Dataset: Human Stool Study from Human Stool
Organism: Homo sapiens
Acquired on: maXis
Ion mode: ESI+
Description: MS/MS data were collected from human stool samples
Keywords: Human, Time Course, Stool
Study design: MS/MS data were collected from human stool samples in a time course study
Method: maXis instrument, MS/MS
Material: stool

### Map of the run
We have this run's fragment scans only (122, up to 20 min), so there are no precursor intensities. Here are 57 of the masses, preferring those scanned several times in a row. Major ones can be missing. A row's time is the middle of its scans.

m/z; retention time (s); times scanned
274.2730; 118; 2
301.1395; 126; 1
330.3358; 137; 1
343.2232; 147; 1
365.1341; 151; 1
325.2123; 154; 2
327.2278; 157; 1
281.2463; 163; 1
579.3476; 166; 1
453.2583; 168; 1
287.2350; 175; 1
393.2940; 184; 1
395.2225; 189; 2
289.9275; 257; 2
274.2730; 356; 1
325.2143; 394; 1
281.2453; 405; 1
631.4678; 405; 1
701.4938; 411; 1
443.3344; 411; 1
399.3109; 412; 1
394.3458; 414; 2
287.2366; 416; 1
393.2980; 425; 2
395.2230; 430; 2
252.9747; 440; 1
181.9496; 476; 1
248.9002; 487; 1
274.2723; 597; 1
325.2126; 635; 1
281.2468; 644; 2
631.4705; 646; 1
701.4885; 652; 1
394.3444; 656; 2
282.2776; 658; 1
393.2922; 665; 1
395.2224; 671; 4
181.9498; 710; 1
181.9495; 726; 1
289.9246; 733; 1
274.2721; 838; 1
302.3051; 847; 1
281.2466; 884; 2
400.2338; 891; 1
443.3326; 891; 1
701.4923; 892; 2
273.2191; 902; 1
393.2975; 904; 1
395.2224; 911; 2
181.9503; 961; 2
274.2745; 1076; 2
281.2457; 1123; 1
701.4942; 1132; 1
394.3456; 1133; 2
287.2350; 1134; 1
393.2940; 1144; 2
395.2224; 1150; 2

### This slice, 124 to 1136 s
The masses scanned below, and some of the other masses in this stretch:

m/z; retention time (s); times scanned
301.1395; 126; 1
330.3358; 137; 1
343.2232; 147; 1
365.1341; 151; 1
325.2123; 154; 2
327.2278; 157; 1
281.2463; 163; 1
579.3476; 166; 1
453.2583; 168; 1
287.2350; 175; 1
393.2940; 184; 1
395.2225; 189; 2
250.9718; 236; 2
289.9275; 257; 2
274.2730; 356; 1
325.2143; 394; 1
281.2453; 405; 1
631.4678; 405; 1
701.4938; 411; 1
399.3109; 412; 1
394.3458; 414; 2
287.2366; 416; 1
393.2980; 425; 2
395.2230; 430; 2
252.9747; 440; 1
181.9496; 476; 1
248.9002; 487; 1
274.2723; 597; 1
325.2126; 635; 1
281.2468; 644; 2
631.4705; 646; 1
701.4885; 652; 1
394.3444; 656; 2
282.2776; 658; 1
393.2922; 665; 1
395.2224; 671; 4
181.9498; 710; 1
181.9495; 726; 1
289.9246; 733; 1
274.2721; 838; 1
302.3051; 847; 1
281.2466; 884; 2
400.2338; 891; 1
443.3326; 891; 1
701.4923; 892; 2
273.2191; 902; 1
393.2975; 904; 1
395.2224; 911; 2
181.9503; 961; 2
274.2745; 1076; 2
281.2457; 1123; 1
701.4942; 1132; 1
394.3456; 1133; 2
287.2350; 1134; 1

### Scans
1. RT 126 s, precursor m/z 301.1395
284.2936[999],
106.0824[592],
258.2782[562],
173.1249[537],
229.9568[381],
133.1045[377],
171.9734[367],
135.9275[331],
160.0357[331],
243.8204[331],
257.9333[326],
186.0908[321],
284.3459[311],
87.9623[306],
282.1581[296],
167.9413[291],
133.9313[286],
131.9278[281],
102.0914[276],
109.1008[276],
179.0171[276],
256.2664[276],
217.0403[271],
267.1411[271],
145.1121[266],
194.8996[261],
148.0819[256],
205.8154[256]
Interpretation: Ion formula probably C13H21N2O6+. This spectrum alone may not be enough to confirm it. Some main peaks are unassigned, so the spectrum may be mixed.

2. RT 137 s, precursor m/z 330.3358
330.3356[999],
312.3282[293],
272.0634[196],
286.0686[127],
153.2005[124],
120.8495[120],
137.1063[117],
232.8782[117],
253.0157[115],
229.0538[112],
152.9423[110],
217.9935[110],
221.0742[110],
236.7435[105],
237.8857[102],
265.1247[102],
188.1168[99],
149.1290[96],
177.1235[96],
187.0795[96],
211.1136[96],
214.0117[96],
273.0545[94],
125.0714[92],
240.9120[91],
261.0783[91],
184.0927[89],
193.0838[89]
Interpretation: Ion formula probably C20H44NO2+. Some main peaks are unassigned, so the spectrum may be mixed.

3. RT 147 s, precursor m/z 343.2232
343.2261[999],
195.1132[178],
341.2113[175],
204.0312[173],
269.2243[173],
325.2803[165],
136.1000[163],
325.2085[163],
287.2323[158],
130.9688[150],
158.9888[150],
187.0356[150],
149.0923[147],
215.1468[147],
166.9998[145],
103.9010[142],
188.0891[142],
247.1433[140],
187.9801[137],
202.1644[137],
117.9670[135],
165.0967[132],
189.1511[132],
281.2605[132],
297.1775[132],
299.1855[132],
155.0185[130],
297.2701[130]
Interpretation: Ion formula probably C20H32NaO3+. Another ion of the same compound would help confirm this. Some main peaks are unassigned, so the spectrum may be mixed.

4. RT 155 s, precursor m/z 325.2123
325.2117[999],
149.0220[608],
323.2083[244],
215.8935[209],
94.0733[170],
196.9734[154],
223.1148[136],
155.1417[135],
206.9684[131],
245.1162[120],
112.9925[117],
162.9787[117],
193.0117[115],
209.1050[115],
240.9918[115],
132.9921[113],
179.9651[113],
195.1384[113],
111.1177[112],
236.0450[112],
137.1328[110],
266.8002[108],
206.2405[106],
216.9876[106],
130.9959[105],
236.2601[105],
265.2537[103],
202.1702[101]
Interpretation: Ion formula C20H30NaO2+; adduct and structure open. Another ion of the same compound would help confirm this. Some main peaks are unassigned, so the spectrum may be mixed.

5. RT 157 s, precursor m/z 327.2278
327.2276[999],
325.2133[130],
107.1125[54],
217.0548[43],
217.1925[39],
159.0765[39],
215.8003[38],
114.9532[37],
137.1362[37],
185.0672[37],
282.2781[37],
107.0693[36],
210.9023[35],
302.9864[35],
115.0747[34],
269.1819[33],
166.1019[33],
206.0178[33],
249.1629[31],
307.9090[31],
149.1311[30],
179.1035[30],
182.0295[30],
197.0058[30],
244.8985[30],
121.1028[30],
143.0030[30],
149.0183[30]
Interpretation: Ion formula probably C20H32NaO2+. Another ion of the same compound would help confirm this.

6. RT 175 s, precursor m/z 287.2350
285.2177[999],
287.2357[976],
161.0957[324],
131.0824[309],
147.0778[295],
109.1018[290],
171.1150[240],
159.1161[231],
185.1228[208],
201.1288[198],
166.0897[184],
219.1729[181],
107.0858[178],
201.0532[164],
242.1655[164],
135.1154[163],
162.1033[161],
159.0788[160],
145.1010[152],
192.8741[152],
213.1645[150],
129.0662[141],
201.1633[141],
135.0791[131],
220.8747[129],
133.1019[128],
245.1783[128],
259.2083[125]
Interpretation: Ion formula C20H31O+; adduct and structure open. A better scan would help confirm this.

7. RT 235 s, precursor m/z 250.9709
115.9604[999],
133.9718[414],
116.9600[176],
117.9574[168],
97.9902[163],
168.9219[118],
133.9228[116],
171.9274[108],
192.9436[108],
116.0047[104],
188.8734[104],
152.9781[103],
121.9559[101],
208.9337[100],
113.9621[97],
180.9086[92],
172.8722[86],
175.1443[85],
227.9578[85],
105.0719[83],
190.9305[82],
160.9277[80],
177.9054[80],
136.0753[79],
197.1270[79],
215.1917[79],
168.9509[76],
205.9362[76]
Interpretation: Tentative formulas, best first: C7H8ClN2O2S2+ 0.19.

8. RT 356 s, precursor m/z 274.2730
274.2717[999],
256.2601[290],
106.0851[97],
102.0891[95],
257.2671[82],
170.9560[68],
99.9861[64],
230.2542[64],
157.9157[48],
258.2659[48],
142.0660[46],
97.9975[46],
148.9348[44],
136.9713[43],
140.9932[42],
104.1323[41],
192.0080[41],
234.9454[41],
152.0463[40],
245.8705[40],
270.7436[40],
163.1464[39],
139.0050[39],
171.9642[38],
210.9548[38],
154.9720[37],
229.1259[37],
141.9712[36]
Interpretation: Ion formula probably C16H36NO2+.

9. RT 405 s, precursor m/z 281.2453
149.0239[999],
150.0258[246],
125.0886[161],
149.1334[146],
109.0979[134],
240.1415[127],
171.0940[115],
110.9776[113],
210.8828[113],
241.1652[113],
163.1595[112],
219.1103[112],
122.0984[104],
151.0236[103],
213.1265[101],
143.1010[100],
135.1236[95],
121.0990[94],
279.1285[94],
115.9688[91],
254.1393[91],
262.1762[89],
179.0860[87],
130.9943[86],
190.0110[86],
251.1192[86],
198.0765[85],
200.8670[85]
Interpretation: Fragments with one fitting formula: 149.1334 C11H17+.

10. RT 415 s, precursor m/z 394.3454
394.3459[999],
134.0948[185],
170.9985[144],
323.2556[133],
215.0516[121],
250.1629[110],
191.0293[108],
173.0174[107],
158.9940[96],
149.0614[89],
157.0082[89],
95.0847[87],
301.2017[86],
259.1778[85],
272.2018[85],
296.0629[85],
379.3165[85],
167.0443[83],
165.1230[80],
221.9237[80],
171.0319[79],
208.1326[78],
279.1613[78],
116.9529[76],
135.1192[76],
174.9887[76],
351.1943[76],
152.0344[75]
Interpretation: Ion formula probably C28H44N+. A better scan would help confirm this.

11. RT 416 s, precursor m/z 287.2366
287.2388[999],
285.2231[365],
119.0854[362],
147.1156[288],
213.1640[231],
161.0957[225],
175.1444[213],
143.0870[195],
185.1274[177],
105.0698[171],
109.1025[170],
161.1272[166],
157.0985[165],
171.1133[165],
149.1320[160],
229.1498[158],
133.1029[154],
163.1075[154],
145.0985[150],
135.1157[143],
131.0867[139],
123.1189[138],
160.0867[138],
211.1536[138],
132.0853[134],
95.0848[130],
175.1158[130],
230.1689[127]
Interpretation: Ion formula C20H31O+; adduct and structure open.

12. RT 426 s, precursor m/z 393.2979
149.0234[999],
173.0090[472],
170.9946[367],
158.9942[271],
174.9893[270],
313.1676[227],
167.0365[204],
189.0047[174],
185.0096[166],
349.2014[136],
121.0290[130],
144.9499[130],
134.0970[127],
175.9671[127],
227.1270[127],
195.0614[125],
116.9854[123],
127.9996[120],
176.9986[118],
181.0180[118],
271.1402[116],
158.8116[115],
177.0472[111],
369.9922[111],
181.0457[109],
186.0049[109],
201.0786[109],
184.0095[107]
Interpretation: Ion formula probably C22H42NaO4+. A better scan would help confirm this. Some main peaks are unassigned, so the spectrum may be mixed.

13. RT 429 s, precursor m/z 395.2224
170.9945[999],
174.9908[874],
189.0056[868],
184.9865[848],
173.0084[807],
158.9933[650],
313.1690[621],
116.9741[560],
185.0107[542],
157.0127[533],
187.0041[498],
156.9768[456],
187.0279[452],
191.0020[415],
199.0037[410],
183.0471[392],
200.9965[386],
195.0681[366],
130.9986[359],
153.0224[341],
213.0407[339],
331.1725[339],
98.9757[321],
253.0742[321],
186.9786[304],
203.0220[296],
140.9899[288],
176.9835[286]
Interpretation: Likely metal adduct ion. Estimated probability 0.71.

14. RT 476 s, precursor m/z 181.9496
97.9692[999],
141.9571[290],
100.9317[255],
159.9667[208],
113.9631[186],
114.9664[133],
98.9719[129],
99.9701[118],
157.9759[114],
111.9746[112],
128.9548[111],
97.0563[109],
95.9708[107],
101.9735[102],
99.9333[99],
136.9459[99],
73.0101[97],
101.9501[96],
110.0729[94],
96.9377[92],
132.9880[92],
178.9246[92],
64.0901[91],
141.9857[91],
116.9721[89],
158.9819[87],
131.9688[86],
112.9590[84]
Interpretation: Likely inorganic or metal-containing ion. A better scan would help confirm this. Estimated probability 0.78.

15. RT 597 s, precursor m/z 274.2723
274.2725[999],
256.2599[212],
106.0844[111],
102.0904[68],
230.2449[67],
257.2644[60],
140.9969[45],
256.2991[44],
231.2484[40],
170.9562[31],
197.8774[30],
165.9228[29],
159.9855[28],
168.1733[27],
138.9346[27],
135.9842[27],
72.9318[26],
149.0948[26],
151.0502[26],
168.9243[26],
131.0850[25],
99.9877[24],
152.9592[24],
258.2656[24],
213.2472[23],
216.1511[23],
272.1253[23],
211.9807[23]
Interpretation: Ion formula probably C16H36NO2+. A better scan would help confirm this.

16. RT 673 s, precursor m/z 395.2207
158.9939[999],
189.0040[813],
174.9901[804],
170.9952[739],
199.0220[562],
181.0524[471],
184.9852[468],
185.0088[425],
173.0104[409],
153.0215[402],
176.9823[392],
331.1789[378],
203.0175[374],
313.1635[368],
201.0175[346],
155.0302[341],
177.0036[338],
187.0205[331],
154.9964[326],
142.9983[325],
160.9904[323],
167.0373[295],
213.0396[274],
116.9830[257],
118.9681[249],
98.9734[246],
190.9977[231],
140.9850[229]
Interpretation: Likely metal adduct ion. A better scan would help confirm this. Estimated probability 0.54.

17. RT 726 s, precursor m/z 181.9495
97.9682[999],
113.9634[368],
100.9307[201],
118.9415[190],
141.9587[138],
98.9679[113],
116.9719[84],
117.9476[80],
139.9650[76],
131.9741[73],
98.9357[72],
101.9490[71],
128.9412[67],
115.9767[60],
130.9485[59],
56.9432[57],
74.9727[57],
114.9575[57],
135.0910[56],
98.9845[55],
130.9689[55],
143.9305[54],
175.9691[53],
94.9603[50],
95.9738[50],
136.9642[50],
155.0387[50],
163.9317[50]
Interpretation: Likely inorganic or metal-containing ion. Estimated probability 0.80.

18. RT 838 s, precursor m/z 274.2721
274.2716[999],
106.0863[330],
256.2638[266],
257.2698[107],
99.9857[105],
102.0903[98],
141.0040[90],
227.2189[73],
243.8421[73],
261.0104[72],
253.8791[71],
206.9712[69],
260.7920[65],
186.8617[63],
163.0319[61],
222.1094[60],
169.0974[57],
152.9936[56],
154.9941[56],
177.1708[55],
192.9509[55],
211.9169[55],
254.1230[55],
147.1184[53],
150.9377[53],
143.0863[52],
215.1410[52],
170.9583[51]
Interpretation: Ion formula probably C16H36NO2+.

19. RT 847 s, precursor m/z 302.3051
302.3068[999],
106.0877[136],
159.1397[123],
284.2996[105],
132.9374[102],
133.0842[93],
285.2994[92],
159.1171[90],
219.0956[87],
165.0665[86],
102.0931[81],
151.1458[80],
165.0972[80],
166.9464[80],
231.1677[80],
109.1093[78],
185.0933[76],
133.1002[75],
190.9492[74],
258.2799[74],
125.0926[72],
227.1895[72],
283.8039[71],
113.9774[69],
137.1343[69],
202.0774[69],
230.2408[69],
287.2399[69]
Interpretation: Ion formula probably C18H40NO2+.

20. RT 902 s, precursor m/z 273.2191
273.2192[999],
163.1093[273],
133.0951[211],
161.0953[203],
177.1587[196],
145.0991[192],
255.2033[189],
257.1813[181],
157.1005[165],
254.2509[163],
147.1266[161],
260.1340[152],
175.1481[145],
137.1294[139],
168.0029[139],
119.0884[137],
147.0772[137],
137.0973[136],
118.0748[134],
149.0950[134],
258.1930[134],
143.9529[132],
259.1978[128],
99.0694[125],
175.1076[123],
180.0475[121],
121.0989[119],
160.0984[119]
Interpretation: Ion formula probably C19H29O+. A better scan would help confirm this. Some main peaks are unassigned, so the spectrum may be mixed.

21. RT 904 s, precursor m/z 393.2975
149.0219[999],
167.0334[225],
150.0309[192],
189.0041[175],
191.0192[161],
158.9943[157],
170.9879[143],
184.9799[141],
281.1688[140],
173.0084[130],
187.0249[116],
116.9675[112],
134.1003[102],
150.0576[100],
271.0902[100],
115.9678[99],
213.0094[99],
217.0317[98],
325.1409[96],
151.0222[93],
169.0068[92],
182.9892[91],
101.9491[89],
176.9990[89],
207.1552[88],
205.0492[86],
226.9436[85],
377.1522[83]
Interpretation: Ion formula probably C22H42NaO4+. This spectrum alone may not be enough to confirm it. Some main peaks are unassigned, so the spectrum may be mixed.

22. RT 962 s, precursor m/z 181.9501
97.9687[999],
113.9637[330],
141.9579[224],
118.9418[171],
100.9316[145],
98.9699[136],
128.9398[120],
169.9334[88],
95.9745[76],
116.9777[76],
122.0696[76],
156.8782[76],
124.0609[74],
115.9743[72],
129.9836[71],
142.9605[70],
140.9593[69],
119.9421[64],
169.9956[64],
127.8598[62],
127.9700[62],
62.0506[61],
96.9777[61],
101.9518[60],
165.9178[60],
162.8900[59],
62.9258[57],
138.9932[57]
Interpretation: Likely inorganic or metal-containing ion. Estimated probability 0.80.

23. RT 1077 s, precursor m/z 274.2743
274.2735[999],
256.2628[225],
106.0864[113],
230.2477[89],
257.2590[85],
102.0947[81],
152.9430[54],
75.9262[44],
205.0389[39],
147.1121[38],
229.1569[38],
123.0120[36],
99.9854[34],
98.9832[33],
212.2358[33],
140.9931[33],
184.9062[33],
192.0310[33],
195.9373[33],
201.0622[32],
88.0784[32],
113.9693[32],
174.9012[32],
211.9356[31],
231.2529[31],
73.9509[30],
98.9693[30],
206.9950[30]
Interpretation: Ion formula C16H36NO2+; adduct and structure open.

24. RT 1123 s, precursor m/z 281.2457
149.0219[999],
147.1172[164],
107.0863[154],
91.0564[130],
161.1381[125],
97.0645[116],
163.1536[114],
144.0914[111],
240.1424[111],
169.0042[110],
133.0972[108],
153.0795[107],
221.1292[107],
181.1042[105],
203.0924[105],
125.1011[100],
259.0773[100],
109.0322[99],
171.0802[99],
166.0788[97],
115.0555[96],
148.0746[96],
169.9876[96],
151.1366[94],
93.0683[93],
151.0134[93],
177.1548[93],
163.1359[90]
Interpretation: Fragments with one fitting formula: 107.0863 C8H11+.

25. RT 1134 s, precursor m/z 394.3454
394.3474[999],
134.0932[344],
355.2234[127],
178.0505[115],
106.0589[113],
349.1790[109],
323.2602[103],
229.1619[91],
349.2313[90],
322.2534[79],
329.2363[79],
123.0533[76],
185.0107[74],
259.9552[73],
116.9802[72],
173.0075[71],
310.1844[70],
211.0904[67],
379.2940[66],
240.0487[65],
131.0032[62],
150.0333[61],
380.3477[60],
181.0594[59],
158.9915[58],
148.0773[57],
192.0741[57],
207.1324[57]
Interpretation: Ion formula probably C28H44N+. A better scan would help confirm this.

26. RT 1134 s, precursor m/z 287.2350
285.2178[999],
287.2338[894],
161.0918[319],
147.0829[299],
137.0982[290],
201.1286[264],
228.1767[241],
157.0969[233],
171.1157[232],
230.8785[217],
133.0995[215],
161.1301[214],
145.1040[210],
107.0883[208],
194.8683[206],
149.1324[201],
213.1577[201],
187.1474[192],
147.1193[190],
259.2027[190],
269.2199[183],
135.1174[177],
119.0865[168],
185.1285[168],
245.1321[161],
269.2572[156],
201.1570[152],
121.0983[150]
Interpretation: Ion formula C20H31O+; adduct and structure open. A better scan would help confirm this. Some main peaks are unassigned, so the spectrum may be mixed.

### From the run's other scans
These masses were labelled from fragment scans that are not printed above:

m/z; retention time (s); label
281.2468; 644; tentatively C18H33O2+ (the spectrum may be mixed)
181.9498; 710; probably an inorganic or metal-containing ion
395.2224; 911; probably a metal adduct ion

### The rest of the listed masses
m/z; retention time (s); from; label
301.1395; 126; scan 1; tentatively C13H21N2O6+ (the spectrum may be mixed)
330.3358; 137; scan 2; tentatively C20H44NO2+ (the spectrum may be mixed)
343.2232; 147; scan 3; tentatively C20H32NaO3+ (the spectrum may be mixed)
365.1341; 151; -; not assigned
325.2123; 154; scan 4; probably C20H30NaO2+ (the spectrum may be mixed)
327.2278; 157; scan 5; tentatively C20H32NaO2+
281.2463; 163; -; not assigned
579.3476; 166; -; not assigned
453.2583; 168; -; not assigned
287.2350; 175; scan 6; probably C20H31O+
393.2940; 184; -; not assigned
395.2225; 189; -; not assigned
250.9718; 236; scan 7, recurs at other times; not assigned (perhaps background, or a peak's tail)
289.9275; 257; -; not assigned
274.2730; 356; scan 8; tentatively C16H36NO2+
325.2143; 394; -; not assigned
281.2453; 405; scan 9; not assigned
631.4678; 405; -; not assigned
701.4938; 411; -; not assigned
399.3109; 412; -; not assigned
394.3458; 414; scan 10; tentatively C28H44N+
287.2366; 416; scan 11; probably C20H31O+
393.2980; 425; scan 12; tentatively C22H42NaO4+ (the spectrum may be mixed)
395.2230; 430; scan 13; probably a metal adduct ion
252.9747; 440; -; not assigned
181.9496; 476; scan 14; probably an inorganic or metal-containing ion
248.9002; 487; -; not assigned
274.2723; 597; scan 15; tentatively C16H36NO2+
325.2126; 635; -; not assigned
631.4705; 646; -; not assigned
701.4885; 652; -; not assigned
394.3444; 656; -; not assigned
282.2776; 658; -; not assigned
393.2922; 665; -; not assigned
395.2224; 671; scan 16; probably a metal adduct ion
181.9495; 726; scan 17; probably an inorganic or metal-containing ion
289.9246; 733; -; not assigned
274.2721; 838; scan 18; tentatively C16H36NO2+
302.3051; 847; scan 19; tentatively C18H40NO2+
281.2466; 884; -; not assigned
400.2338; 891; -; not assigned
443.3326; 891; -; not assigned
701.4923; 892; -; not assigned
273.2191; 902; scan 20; tentatively C19H29O+ (the spectrum may be mixed)
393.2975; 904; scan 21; tentatively C22H42NaO4+ (the spectrum may be mixed)
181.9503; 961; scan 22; probably an inorganic or metal-containing ion
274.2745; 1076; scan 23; probably C16H36NO2+
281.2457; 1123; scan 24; not assigned
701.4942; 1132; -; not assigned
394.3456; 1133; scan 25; tentatively C28H44N+
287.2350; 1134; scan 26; probably C20H31O+ (the spectrum may be mixed)